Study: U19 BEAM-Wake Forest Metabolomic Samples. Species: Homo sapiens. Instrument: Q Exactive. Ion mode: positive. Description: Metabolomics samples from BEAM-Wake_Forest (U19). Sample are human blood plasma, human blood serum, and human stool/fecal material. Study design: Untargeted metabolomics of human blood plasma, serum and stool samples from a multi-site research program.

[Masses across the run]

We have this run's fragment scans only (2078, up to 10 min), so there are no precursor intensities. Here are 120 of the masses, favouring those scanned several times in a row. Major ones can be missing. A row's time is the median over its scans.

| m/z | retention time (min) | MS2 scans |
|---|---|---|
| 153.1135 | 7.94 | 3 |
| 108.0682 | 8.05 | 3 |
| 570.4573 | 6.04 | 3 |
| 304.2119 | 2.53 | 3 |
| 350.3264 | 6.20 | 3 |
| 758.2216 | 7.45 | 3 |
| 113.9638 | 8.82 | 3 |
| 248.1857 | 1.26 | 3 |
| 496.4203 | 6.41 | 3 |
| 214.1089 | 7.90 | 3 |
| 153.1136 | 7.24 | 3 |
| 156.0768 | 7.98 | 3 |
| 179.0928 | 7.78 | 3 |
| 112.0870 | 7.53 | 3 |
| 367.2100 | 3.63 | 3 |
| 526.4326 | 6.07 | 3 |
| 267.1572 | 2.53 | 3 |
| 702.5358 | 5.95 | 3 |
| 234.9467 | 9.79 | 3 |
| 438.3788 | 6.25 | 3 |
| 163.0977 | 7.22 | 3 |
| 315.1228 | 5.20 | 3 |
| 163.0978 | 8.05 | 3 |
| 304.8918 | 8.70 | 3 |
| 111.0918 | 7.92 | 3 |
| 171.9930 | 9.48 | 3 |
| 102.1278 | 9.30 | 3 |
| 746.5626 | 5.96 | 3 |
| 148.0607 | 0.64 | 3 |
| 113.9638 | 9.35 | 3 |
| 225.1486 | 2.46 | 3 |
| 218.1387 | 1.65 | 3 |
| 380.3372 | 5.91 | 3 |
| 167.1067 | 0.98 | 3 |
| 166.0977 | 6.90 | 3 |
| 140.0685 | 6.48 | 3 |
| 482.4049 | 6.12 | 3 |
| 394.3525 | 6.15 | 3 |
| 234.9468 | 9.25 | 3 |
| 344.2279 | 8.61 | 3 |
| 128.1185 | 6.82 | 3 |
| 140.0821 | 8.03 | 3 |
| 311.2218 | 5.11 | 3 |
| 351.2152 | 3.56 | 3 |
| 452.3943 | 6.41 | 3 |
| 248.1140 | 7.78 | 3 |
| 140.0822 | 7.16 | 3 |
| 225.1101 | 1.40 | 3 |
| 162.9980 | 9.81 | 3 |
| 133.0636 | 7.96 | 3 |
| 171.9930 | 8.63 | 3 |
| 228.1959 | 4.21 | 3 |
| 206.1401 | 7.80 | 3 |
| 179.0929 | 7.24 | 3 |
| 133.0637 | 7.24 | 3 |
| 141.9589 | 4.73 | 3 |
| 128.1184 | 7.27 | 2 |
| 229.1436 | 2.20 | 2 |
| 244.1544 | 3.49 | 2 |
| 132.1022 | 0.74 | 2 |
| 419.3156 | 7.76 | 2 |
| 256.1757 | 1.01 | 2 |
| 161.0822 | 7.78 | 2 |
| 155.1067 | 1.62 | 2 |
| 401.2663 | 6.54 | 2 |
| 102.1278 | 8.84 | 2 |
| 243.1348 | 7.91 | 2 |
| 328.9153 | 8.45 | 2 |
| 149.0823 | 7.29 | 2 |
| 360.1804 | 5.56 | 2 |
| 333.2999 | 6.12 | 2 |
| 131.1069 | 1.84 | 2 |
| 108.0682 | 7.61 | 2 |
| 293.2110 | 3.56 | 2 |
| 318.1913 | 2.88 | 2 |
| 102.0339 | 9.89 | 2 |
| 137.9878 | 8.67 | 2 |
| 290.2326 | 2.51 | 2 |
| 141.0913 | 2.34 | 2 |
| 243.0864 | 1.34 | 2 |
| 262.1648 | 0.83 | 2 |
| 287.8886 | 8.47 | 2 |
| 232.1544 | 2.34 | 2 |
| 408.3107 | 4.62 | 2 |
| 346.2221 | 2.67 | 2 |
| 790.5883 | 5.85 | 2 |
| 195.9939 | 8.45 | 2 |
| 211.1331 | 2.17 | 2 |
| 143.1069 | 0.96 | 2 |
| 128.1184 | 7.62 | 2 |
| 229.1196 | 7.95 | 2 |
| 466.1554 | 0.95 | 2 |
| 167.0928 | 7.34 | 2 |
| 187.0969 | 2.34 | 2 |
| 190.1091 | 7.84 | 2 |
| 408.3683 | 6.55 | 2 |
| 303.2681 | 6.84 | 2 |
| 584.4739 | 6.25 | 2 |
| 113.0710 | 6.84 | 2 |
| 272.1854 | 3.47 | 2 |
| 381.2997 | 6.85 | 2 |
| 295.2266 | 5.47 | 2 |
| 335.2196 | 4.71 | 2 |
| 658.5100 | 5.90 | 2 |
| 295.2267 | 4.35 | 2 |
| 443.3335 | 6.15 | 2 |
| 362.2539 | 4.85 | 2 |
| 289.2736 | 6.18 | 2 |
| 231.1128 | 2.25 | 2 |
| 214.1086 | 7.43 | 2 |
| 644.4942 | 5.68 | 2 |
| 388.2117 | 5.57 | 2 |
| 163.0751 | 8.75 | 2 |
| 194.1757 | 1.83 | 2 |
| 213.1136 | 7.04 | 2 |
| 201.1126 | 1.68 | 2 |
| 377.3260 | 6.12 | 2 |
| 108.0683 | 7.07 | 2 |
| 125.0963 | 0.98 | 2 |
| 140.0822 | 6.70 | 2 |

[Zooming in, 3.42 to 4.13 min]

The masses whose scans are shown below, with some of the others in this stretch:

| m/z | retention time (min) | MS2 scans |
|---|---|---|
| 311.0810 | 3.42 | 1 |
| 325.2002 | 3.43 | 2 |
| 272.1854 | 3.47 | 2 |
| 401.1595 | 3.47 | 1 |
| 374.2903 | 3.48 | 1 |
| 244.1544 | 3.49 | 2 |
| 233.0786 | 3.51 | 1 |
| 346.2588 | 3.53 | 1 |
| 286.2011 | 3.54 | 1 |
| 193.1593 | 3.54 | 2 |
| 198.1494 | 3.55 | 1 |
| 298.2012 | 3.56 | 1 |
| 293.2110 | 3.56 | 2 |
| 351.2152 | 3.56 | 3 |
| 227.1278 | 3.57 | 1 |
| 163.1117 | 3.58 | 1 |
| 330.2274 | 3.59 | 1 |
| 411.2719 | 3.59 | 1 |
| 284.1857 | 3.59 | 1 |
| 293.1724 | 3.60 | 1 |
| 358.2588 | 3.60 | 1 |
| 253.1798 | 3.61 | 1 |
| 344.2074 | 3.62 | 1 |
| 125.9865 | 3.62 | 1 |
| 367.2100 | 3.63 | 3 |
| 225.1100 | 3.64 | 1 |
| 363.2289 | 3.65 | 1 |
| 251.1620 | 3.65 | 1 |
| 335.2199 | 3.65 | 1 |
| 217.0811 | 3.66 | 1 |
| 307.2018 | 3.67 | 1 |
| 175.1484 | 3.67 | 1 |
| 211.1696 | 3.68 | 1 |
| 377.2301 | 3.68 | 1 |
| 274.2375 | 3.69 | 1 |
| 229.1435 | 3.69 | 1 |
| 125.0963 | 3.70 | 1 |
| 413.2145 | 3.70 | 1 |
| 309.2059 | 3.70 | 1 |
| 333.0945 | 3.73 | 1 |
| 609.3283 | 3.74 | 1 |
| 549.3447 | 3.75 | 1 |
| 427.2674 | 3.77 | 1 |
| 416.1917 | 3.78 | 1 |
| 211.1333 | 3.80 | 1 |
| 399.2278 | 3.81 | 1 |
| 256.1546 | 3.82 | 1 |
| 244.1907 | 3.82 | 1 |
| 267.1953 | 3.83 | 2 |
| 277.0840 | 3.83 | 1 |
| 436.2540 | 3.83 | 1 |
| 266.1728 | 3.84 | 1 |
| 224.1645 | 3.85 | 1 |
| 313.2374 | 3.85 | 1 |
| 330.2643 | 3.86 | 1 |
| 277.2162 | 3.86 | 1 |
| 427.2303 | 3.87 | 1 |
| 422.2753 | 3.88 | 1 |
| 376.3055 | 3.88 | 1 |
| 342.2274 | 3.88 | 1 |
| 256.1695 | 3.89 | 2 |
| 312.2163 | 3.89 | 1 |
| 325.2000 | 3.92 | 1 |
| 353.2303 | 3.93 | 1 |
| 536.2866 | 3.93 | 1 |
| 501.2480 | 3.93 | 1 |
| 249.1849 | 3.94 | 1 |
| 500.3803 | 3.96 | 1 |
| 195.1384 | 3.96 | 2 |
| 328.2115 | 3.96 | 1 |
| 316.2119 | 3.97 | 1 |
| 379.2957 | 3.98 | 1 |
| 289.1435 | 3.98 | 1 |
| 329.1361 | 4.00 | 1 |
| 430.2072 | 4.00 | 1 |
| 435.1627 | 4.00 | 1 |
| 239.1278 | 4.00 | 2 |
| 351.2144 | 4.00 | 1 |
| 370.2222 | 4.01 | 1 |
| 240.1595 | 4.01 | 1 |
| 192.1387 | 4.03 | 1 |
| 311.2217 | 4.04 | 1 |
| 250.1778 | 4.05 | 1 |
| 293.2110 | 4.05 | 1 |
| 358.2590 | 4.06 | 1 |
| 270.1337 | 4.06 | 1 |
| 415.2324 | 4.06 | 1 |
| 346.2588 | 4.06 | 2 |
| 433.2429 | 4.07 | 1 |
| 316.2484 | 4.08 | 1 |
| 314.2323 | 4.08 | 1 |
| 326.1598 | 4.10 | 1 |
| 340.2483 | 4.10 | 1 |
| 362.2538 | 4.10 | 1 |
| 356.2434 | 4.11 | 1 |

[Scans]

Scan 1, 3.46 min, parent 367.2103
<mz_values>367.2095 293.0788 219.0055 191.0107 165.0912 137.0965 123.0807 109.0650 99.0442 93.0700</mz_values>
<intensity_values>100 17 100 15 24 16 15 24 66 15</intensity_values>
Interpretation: Ion formula probably C18H32NaO6+.
Peak formulas, by exact mass: 93.0700 C7H9+ | 99.0442 C5H7O2+ | 109.0650 C7H9O+ | 123.0807 C8H11O+ | 137.0965 C9H13O+ | 165.0912 C10H13O2+ | 367.2095 C18H32NaO6+ precursor

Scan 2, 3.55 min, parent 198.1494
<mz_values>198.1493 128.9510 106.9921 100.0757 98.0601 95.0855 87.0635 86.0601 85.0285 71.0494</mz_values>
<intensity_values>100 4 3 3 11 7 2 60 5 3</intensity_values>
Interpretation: Ion formula C11H20NO2+; adduct and structure open.
Peak formulas, by exact mass: 71.0494 C4H7O+ | 85.0285 C4H5O2+ | 86.0601 C4H8NO+ | 95.0855 C7H11+ | 98.0601 C5H8NO+ | 100.0757 C5H10NO+ | 198.1493 C11H20NO2+ precursor

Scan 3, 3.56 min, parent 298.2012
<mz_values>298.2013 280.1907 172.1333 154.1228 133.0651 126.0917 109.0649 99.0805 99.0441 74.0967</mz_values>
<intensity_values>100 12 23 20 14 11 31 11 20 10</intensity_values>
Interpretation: Ion formula C16H28NO4+; adduct and structure open.
Peak formulas, by exact mass: 74.0967 C4H12N+ | 99.0441 C5H7O2+ | 99.0805 C6H11O+ | 109.0649 C7H9O+ | 126.0917 C7H12NO+ | 133.0651 C9H9O+ | 154.1228 C9H16NO+ | 172.1333 C9H18NO2+ | 280.1907 C16H26NO3+ | 298.2013 C16H28NO4+ precursor

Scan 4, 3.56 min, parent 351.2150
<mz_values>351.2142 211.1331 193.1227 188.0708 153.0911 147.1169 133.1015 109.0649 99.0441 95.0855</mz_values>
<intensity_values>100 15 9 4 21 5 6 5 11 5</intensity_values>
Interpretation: Fragments with one fitting formula: 147.1169 C11H15+, 133.1015 C10H13+, 109.0649 C7H9O+, 99.0441 C5H7O2+, 95.0855 C7H11+.

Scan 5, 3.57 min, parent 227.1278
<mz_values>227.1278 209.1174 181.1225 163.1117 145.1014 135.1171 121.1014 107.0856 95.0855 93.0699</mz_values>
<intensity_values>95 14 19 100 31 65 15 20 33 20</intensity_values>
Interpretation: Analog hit: Dihydroactinidiolide | CC1(C)CCCC2(C)OC(=O)C=C12 | [M+H]+ | delta +46.0055 | +CH2O2. That gives C12H18O4 ([M+H]+). The formula is firmer than the structure.
Peak formulas, by exact mass: 93.0699 C7H9+ | 95.0855 C7H11+ | 107.0856 C8H11+ | 121.1014 C9H13+ | 135.1171 C10H15+ | 145.1014 C11H13+ | 163.1117 C11H15O+ | 181.1225 C11H17O2+ | 209.1174 C12H17O3+ | 227.1278 C12H19O4+ precursor

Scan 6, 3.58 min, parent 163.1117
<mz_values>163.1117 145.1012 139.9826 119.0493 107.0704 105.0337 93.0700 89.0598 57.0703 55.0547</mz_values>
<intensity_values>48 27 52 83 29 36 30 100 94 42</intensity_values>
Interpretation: Ion formula C11H15O+; adduct and structure open.
Peak formulas, by exact mass: 55.0547 C4H7+ | 57.0703 C4H9+ | 93.0700 C7H9+ | 105.0337 C7H5O+ | 119.0493 C8H7O+ | 145.1012 C11H13+ | 163.1117 C11H15O+ precursor

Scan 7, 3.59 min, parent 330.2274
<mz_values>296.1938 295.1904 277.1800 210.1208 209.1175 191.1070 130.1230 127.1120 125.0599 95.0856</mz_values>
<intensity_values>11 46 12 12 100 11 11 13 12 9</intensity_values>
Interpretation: Likely formula C17H28O5 ([M+NH4]+, ion C17H32NO5+). Much of the strong signal is not assigned to this ion.

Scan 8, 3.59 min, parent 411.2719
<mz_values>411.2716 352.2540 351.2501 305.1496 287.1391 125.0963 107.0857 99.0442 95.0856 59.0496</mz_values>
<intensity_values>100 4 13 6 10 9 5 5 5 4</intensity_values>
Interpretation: Likely formula C21H40O6 ([M+Na]+, ion C21H40NaO6+). This ion alone may not settle the call.
Peak formulas, by exact mass: 59.0496 C3H7O+ | 95.0856 C7H11+ | 99.0442 C5H7O2+ | 107.0857 C8H11+ | 125.0963 C8H13O+ | 351.2501 C19H36NaO4+ | 411.2716 C21H40NaO6+ precursor

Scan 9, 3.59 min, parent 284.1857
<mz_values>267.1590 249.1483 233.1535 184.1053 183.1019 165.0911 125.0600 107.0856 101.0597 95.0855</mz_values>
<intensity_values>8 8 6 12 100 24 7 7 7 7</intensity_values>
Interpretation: Ion formula C15H26NO4+; adduct and structure open.
Peak formulas, by exact mass: 95.0855 C7H11+ | 101.0597 C5H9O2+ | 107.0856 C8H11+ | 125.0600 C7H9O2+ | 165.0911 C10H13O2+ | 183.1019 C10H15O3+ | 249.1483 C15H21O3+ | 267.1590 C15H23O4+

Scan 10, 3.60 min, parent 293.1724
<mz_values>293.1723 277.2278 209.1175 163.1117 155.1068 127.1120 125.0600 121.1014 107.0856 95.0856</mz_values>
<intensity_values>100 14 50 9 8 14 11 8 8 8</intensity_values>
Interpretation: Ion formula probably C15H26NaO4+. The call may need more than this one scan.
Peak formulas, by exact mass: 95.0856 C7H11+ | 107.0856 C8H11+ | 121.1014 C9H13+ | 125.0600 C7H9O2+ | 127.1120 C8H15O+ | 155.1068 C9H15O2+ | 163.1117 C11H15O+ | 209.1175 C12H17O3+ | 293.1723 C15H26NaO4+ precursor

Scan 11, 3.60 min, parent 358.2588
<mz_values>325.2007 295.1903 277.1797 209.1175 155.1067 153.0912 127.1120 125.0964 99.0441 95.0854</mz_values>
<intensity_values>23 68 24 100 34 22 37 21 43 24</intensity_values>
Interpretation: Ion formula probably C19H36NO5+.
Peak formulas, by exact mass: 95.0854 C7H11+ | 99.0441 C5H7O2+ | 125.0964 C8H13O+ | 127.1120 C8H15O+ | 153.0912 C9H13O2+ | 155.1067 C9H15O2+ | 277.1797 C17H25O3+ | 295.1903 C17H27O4+

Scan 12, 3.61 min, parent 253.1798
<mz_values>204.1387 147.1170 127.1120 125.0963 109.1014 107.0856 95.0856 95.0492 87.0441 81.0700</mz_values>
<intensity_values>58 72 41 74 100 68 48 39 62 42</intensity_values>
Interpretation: Likely formula C15H24O3 ([M+H]+, ion C15H25O3+).
Peak formulas, by exact mass: 81.0700 C6H9+ | 87.0441 C4H7O2+ | 95.0492 C6H7O+ | 95.0856 C7H11+ | 107.0856 C8H11+ | 109.1014 C8H13+ | 125.0963 C8H13O+ | 127.1120 C8H15O+ | 147.1170 C11H15+

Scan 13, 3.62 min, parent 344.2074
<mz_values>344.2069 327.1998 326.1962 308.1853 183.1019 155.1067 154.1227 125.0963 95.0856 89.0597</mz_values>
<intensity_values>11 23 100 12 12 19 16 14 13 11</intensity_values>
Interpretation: Ion formula probably C17H30NO6+.
Peak formulas, by exact mass: 89.0597 C4H9O2+ | 95.0856 C7H11+ | 125.0963 C8H13O+ | 154.1227 C9H16NO+ | 155.1067 C9H15O2+ | 183.1019 C10H15O3+ | 308.1853 C17H26NO4+ | 326.1962 C17H28NO5+ | 344.2069 C17H30NO6+ precursor

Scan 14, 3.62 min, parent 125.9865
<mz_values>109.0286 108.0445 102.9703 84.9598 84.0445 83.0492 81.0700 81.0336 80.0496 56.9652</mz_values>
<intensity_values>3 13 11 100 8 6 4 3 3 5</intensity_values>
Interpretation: Likely calcium adduct ion: CaC3H4NO2+.

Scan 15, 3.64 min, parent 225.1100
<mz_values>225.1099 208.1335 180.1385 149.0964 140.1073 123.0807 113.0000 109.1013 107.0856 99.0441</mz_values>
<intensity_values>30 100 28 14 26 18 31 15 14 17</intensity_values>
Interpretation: Ion formula probably C10H18NaO4+. This ion alone may not settle the call. Much of the strong signal is not assigned to this ion.

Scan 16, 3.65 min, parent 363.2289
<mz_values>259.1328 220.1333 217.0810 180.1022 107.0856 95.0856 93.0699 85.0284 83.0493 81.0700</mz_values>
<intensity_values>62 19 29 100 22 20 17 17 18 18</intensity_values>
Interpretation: Tentative formulas, best first: C20H31N2O4+ 0.63. Top candidate: [M+H]+ of C20H30N2O4. Under C20H31N2O4+: assigned ions: 259.1328 C16H19O3+, 220.1333 C13H18NO2+, 180.1022 C10H14NO2+, 107.0856 C8H11+, 95.0856 C7H11+, 93.0699 C7H9+, 85.0284 C4H5O2+, 83.0493 C5H7O+, 81.0700 C6H9+.

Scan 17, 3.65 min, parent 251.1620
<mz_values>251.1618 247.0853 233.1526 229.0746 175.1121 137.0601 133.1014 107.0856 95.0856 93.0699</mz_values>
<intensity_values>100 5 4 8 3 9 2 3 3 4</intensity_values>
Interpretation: Ion formula probably C13H24NaO3+.
Peak formulas, by exact mass: 93.0699 C7H9+ | 95.0856 C7H11+ | 107.0856 C8H11+ | 133.1014 C10H13+ | 251.1618 C13H24NaO3+ precursor

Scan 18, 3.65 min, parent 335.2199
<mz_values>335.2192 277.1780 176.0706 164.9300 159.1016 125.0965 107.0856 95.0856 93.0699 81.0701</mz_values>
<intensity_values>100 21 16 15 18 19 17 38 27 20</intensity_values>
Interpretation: Ion formula C18H32NaO4+; adduct and structure open. This ion alone may not settle the call.
Peak formulas, by exact mass: 81.0701 C6H9+ | 93.0699 C7H9+ | 95.0856 C7H11+ | 107.0856 C8H11+ | 125.0965 C8H13O+ | 159.1016 C8H15O3+ | 277.1780 C15H26NaO3+ | 335.2192 C18H32NaO4+ precursor

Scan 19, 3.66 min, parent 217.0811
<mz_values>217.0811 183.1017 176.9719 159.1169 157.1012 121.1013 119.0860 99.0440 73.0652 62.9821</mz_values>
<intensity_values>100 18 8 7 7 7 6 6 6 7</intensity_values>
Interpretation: Fragments with one fitting formula: 157.1012 C12H13+, 99.0440 C5H7O2+, 73.0652 C4H9O+.

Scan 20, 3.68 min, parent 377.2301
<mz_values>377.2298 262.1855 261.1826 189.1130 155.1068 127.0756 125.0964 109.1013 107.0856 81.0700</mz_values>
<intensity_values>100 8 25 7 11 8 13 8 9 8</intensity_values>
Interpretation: Likely formula C20H34O5 ([M+Na]+, ion C20H34NaO5+).
Peak formulas, by exact mass: 81.0700 C6H9+ | 107.0856 C8H11+ | 109.1013 C8H13+ | 125.0964 C8H13O+ | 127.0756 C7H11O2+ | 155.1068 C9H15O2+ | 189.1130 C9H17O4+ | 261.1826 C15H26NaO2+ | 377.2298 C20H34NaO5+ precursor

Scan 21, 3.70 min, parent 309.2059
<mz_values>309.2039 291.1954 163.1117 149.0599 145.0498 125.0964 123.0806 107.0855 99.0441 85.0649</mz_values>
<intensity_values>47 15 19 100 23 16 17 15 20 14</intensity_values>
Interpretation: Ion formula probably C18H29O4+.
Peak formulas, by exact mass: 85.0649 C5H9O+ | 99.0441 C5H7O2+ | 107.0855 C8H11+ | 123.0806 C8H11O+ | 125.0964 C8H13O+ | 145.0498 C6H9O4+ | 149.0599 C9H9O2+ | 163.1117 C11H15O+ | 291.1954 C18H27O3+ | 309.2039 C18H29O4+ precursor

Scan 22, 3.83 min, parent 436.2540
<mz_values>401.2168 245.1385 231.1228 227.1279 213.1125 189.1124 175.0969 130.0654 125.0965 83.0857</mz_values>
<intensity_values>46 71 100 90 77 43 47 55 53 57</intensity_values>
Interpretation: Ion formula C20H38NO9+; adduct and structure open. Likely class: Glycerolipids.
Peak formulas, by exact mass: 83.0857 C6H11+ | 125.0965 C8H13O+ | 175.0969 C8H15O4+ | 189.1124 C9H17O4+ | 213.1125 C11H17O4+ | 227.1279 C12H19O4+ | 231.1228 C11H19O5+ | 245.1385 C12H21O5+ | 401.2168 C20H33O8+

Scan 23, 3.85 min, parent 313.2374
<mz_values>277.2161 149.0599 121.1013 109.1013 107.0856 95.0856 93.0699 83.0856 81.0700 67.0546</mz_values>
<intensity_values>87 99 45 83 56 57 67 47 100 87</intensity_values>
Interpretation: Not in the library, but it fragments like FA 18:2;O offset by +15.9949 = +O. Ion C18H33O4+, neutral C18H32O4. Likely change: an extra oxygen (hydroxylated or oxidized form). The link is tentative.
Peak formulas, by exact mass: 67.0546 C5H7+ | 81.0700 C6H9+ | 83.0856 C6H11+ | 93.0699 C7H9+ | 95.0856 C7H11+ | 107.0856 C8H11+ | 109.1013 C8H13+ | 121.1013 C9H13+ | 277.2161 C18H29O2+

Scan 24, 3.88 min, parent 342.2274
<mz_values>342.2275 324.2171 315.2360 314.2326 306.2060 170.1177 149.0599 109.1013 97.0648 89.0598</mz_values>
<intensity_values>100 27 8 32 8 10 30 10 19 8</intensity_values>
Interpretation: Ion formula probably C18H32NO5+.
Peak formulas, by exact mass: 97.0648 C6H9O+ | 109.1013 C8H13+ | 149.0599 C9H9O2+ | 170.1177 C9H16NO2+ | 306.2060 C18H28NO3+ | 314.2326 C17H32NO4+ | 324.2171 C18H30NO4+ | 342.2275 C18H32NO5+ precursor

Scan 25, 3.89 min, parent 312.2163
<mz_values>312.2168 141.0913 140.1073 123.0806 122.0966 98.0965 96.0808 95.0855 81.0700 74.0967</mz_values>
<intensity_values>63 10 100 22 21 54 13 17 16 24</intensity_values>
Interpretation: Formula only (level 4): C17H29NO4, [M+H]+.
Peak formulas, by exact mass: 74.0967 C4H12N+ | 81.0700 C6H9+ | 95.0855 C7H11+ | 96.0808 C6H10N+ | 98.0965 C6H12N+ | 122.0966 C8H12N+ | 123.0806 C8H11O+ | 140.1073 C8H14NO+ | 141.0913 C8H13O2+ | 312.2168 C17H30NO4+ precursor

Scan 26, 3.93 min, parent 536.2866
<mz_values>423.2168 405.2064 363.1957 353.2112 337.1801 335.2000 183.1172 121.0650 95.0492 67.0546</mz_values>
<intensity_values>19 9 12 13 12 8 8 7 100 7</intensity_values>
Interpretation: Likely formula C28H38O9 ([M+NH4]+, ion C28H42NO9+). A better scan would help confirm this.
Peak formulas, by exact mass: 67.0546 C5H7+ | 95.0492 C6H7O+ | 121.0650 C8H9O+ | 183.1172 C14H15+ | 353.2112 C23H29O3+ | 405.2064 C26H29O4+ | 423.2168 C26H31O5+

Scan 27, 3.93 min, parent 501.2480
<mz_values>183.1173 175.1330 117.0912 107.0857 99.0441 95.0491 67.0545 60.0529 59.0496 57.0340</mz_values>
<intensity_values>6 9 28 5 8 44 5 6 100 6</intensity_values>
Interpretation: Likely formula C28H36O8 ([M+H]+, ion C28H37O8+). A better scan would help confirm this.
Peak formulas, by exact mass: 57.0340 C3H5O+ | 59.0496 C3H7O+ | 67.0545 C5H7+ | 95.0491 C6H7O+ | 99.0441 C5H7O2+ | 107.0857 C8H11+ | 117.0912 C6H13O2+ | 175.1330 C9H19O3+ | 183.1173 C14H15+

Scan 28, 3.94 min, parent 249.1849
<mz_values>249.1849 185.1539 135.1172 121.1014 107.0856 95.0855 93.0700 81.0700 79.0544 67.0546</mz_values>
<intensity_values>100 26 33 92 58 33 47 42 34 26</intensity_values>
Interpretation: Ion formula C16H25O2+; adduct and structure open.
Peak formulas, by exact mass: 67.0546 C5H7+ | 79.0544 C6H7+ | 81.0700 C6H9+ | 93.0700 C7H9+ | 95.0855 C7H11+ | 107.0856 C8H11+ | 121.1014 C9H13+ | 135.1172 C10H15+ | 185.1539 C11H21O2+ | 249.1849 C16H25O2+ precursor

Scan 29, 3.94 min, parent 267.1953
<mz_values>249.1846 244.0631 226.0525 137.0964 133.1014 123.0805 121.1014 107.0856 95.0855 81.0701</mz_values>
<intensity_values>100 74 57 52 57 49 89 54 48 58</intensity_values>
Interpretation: Ion formula C16H27O3+; adduct and structure open.
Peak formulas, by exact mass: 81.0701 C6H9+ | 95.0855 C7H11+ | 107.0856 C8H11+ | 121.1014 C9H13+ | 123.0805 C8H11O+ | 133.1014 C10H13+ | 137.0964 C9H13O+ | 249.1846 C16H25O2+

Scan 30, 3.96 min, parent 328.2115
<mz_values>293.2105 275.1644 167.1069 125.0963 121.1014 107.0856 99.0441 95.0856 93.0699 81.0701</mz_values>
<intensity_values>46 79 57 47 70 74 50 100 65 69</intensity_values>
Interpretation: Tentative formulas, best first: C17H30NO5+ 0.76. Under C17H30NO5+: assigned product ions: 275.1644 C17H23O3+, 167.1069 C10H15O2+, 125.0963 C8H13O+, 121.1014 C9H13+, 107.0856 C8H11+, 99.0441 C5H7O2+, 95.0856 C7H11+, 93.0699 C7H9+, 81.0701 C6H9+. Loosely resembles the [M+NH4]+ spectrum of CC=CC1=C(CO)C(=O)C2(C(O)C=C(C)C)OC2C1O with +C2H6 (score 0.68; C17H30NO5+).

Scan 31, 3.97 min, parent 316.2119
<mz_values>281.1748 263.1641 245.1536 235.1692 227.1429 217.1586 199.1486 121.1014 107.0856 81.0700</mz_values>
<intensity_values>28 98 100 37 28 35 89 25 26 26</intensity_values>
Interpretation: Likely formula C16H26O5 ([M+NH4]+, ion C16H30NO5+).
Peak formulas, by exact mass: 81.0700 C6H9+ | 107.0856 C8H11+ | 121.1014 C9H13+ | 199.1486 C15H19+ | 217.1586 C15H21O+ | 227.1429 C16H19O+ | 235.1692 C15H23O2+ | 245.1536 C16H21O2+ | 263.1641 C16H23O3+ | 281.1748 C16H25O4+

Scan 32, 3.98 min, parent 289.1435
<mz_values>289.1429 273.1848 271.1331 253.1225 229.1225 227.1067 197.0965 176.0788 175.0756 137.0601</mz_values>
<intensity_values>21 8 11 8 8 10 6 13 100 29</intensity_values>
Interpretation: Ion formula C17H21O4+; adduct and structure open.
Peak formulas, by exact mass: 137.0601 C8H9O2+ | 175.0756 C11H11O2+ | 197.0965 C14H13O+ | 227.1067 C15H15O2+ | 229.1225 C15H17O2+ | 253.1225 C17H17O2+ | 271.1331 C17H19O3+ | 289.1429 C17H21O4+ precursor

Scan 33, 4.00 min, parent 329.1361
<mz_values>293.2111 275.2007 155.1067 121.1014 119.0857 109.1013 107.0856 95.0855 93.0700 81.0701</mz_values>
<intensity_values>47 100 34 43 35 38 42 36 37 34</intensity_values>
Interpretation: Ion formula probably C17H22NaO5+.
Peak formulas, by exact mass: 81.0701 C6H9+ | 93.0700 C7H9+ | 95.0855 C7H11+ | 107.0856 C8H11+ | 109.1013 C8H13+ | 119.0857 C9H11+ | 121.1014 C9H13+ | 155.1067 C9H15O2+

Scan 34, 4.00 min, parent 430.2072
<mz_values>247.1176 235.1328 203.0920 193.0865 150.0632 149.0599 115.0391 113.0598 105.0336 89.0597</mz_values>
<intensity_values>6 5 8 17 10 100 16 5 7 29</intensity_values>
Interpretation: Likely formula C20H28O9 ([M+NH4]+, ion C20H32NO9+). Likely class: Benzene and substituted derivatives.
Peak formulas, by exact mass: 89.0597 C4H9O2+ | 105.0336 C7H5O+ | 113.0598 C6H9O2+ | 115.0391 C5H7O3+ | 149.0599 C9H9O2+ | 193.0865 C11H13O3+ | 203.0920 C9H15O5+ | 235.1328 C14H19O3+ | 247.1176 C11H19O6+
Ranked candidates for C20H28O9 [M+NH4]+: O=C(CCCC(=O)OCCOCCOC(=O)c1ccccc1)OCCOCCO (in silico): 12% | other: 88%

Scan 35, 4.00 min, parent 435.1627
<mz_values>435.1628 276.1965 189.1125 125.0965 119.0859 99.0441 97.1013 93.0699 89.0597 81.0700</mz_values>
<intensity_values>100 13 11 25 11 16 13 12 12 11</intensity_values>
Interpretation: Elutes with scan 34, and together they fit one molecule, C20H28O9, as [M+NH4]+ there and [M+Na]+ here. So this ion is probably C20H28NaO9+.
Peak formulas, by exact mass: 81.0700 C6H9+ | 89.0597 C4H9O2+ | 93.0699 C7H9+ | 97.1013 C7H13+ | 99.0441 C5H7O2+ | 119.0859 C9H11+ | 125.0965 C8H13O+ | 189.1125 C9H17O4+ | 435.1628 C20H28NaO9+ precursor

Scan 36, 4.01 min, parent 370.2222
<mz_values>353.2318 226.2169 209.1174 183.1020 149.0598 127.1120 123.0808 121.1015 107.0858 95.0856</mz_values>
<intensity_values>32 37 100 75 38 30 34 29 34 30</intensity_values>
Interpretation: Ion formula C19H32NO6+; adduct and structure open.
Peak formulas, by exact mass: 95.0856 C7H11+ | 107.0858 C8H11+ | 121.1015 C9H13+ | 123.0808 C8H11O+ | 127.1120 C8H15O+ | 149.0598 C9H9O2+ | 183.1020 C10H15O3+ | 209.1174 C12H17O3+ | 226.2169 C14H28NO+

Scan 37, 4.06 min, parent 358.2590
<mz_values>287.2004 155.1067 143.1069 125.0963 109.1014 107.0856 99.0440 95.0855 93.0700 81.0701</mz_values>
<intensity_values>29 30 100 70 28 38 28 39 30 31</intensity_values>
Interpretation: Ion formula C19H36NO5+; adduct and structure open.
Peak formulas, by exact mass: 81.0701 C6H9+ | 93.0700 C7H9+ | 95.0855 C7H11+ | 99.0440 C5H7O2+ | 107.0856 C8H11+ | 109.1014 C8H13+ | 125.0963 C8H13O+ | 143.1069 C8H15O2+ | 155.1067 C9H15O2+ | 287.2004 C19H27O2+

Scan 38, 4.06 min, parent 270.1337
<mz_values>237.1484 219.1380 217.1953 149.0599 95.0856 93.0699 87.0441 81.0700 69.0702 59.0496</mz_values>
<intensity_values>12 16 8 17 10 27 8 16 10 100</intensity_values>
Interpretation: Likely formula C13H16O5 ([M+NH4]+, ion C13H20NO5+).
Peak formulas, by exact mass: 59.0496 C3H7O+ | 69.0702 C5H9+ | 81.0700 C6H9+ | 87.0441 C4H7O2+ | 93.0699 C7H9+ | 95.0856 C7H11+ | 149.0599 C9H9O2+

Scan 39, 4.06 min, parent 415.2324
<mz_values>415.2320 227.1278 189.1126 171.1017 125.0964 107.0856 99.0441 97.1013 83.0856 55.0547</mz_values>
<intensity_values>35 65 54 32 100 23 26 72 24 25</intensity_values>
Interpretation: Ion formula C21H35O8+; adduct and structure open.
Peak formulas, by exact mass: 55.0547 C4H7+ | 83.0856 C6H11+ | 97.1013 C7H13+ | 99.0441 C5H7O2+ | 107.0856 C8H11+ | 125.0964 C8H13O+ | 171.1017 C9H15O3+ | 189.1126 C9H17O4+ | 227.1278 C12H19O4+ | 415.2320 C21H35O8+ precursor

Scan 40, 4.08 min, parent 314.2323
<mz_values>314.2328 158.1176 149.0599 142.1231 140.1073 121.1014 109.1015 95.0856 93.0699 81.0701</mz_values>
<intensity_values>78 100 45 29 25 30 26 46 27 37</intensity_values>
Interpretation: Ion formula C17H32NO4+; adduct and structure open.
Peak formulas, by exact mass: 81.0701 C6H9+ | 93.0699 C7H9+ | 95.0856 C7H11+ | 109.1015 C8H13+ | 121.1014 C9H13+ | 140.1073 C8H14NO+ | 142.1231 C8H16NO+ | 149.0599 C9H9O2+ | 158.1176 C8H16NO2+ | 314.2328 C17H32NO4+ precursor

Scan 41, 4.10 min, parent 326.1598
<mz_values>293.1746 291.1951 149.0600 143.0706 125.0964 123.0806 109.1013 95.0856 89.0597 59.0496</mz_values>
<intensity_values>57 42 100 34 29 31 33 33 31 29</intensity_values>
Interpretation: Likely formula C16H20O6 ([M+NH4]+, ion C16H24NO6+). Likely class: Benzene and substituted derivatives.
Peak formulas, by exact mass: 59.0496 C3H7O+ | 89.0597 C4H9O2+ | 95.0856 C7H11+ | 109.1013 C8H13+ | 123.0806 C8H11O+ | 125.0964 C8H13O+ | 143.0706 C7H11O3+ | 149.0600 C9H9O2+
Ranked candidates for C16H20O6 [M+NH4]+: CC(=O)CCC(=O)OCCOCCOC(=O)c1ccccc1 (in silico): 14% | other: 86%

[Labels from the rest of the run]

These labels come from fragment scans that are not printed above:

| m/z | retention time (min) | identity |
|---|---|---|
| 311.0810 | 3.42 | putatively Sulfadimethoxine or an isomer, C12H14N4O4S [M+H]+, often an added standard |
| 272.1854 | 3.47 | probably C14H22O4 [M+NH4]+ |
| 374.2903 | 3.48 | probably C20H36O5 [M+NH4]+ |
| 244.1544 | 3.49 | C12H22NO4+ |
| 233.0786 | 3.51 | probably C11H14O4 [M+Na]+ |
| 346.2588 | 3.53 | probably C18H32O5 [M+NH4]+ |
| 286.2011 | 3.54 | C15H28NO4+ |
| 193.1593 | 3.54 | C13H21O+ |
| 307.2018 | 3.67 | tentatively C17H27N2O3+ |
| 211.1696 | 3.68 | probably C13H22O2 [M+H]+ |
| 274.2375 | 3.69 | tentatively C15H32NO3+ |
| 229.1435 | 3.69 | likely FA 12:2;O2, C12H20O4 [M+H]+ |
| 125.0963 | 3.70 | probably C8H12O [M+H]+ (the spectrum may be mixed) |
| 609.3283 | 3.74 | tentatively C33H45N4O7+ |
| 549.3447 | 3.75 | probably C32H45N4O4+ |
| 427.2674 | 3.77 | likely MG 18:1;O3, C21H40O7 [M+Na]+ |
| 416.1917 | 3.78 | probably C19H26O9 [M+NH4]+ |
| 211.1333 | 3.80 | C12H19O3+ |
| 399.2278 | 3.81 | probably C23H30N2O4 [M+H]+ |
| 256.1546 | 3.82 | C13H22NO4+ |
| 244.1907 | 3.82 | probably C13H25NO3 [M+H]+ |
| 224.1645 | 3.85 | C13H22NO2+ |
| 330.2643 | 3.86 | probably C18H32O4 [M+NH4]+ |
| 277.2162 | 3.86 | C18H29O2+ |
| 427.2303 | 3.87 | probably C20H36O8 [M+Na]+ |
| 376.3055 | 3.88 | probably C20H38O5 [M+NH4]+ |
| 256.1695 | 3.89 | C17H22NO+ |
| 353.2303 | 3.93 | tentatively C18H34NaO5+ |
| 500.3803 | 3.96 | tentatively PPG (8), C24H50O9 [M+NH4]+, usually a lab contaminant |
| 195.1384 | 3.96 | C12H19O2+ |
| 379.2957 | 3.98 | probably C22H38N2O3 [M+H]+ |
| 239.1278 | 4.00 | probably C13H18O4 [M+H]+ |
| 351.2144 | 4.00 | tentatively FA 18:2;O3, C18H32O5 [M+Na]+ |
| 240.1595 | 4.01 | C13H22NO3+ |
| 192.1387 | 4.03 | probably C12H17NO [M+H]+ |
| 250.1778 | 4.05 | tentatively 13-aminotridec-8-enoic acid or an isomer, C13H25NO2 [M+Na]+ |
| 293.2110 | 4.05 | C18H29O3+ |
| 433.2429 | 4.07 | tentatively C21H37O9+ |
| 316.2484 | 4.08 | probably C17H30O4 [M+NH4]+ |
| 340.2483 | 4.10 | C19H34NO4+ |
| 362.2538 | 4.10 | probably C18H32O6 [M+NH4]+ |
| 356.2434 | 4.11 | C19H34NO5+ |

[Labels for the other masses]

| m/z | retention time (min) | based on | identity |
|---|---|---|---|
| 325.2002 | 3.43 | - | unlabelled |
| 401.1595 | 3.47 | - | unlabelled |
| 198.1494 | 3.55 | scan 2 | C11H20NO2+ |
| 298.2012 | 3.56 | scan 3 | C16H28NO4+ |
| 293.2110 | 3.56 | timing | probably [M+H-2H2O]+ of the molecule that gives 346.2588 (C18H32O5) |
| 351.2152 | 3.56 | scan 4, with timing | probably [M+Na]+ of the molecule that gives 346.2588 (C18H32O5) |
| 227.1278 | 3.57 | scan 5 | probably C12H18O4 [M+H]+ |
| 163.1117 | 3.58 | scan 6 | C11H15O+ |
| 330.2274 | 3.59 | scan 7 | probably C17H28O5 [M+NH4]+ (the spectrum may be mixed) |
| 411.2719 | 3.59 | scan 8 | probably C21H40O6 [M+Na]+ |
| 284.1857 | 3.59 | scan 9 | C15H26NO4+ |
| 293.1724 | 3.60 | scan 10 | tentatively C15H26NaO4+ |
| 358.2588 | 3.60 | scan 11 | tentatively C19H36NO5+ |
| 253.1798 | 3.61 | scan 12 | probably C15H24O3 [M+H]+ |
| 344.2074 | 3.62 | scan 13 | tentatively C17H30NO6+ |
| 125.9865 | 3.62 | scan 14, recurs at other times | probably a calcium adduct ion (perhaps background, or a peak's tail) |
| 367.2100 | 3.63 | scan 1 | tentatively C18H32NaO6+ |
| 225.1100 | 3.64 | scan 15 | tentatively C10H18NaO4+ (the spectrum may be mixed) |
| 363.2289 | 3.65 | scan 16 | unlabelled |
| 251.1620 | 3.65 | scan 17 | tentatively C13H24NaO3+ |
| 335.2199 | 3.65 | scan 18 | probably C18H32NaO4+ |
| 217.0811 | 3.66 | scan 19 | unlabelled |
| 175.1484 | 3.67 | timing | probably [M+H-2H2O]+ of the molecule that gives 211.1696 (C13H22O2) |
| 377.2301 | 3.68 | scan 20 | probably C20H34O5 [M+Na]+ |
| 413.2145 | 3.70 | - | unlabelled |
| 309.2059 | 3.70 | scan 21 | tentatively C18H29O4+ |
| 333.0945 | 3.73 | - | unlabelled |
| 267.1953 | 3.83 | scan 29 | C16H27O3+ |
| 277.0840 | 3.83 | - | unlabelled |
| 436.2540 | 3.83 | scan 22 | C20H38NO9+ |
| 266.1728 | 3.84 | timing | probably [M+Na]+ of the molecule that gives 244.1907 (C13H25NO3) |
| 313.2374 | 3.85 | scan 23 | C18H33O4+ |
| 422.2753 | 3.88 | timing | probably [M+NH4]+ of the molecule that gives 427.2303 (C20H36O8) |
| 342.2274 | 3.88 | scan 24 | tentatively C18H32NO5+ |
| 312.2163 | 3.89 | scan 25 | probably C17H29NO4 [M+H]+ |
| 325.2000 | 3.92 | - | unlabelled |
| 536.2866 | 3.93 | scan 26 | probably C28H38O9 [M+NH4]+ |
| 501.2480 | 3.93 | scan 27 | probably C28H36O8 [M+H]+ |
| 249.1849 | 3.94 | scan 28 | C16H25O2+ |
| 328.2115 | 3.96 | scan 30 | unlabelled |
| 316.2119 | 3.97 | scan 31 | probably C16H26O5 [M+NH4]+ |
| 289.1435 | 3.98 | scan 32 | C17H21O4+ |
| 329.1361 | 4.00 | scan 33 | tentatively C17H22NaO5+ |
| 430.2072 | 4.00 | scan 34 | probably C20H28O9 [M+NH4]+ |
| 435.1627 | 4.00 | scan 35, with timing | probably [M+Na]+ of the molecule that gives 430.2072 (C20H28O9) |
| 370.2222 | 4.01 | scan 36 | C19H32NO6+ |
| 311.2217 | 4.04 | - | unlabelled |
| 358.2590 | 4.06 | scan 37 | C19H36NO5+ |
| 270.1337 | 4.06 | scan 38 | probably C13H16O5 [M+NH4]+ |
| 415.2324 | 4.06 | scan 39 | C21H35O8+ |
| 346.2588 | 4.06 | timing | probably [M+NH4]+ of the molecule that gives 351.2144 (tentatively FA 18:2;O3) |
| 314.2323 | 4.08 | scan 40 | C17H32NO4+ |
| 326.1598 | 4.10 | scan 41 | probably C16H20O6 [M+NH4]+ |

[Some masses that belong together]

- At 3.53 min, 3 masses probably come from one molecule, C18H32O5: 346.2588 [M+NH4]+, 351.2152 [M+Na]+ and 293.2110 [M+H-2H2O]+.
- At 3.68 min, 2 masses probably come from one molecule, C13H22O2: 211.1696 [M+H]+ and 175.1484 [M+H-2H2O]+.
- At 3.82 min, 2 masses probably come from one molecule, C13H25NO3: 244.1907 [M+H]+ and 266.1728 [M+Na]+.
- At 3.87 min, 2 masses probably come from one molecule, C20H36O8: 427.2303 [M+Na]+ and 422.2753 [M+NH4]+.
- At 4.00 min, 2 masses probably come from one molecule, C20H28O9: 430.2072 [M+NH4]+ and 435.1627 [M+Na]+.
- At 4.00 min, 2 masses probably come from one molecule, tentatively FA 18:2;O3 (C18H32O5): 351.2144 [M+Na]+ and 346.2588 [M+NH4]+.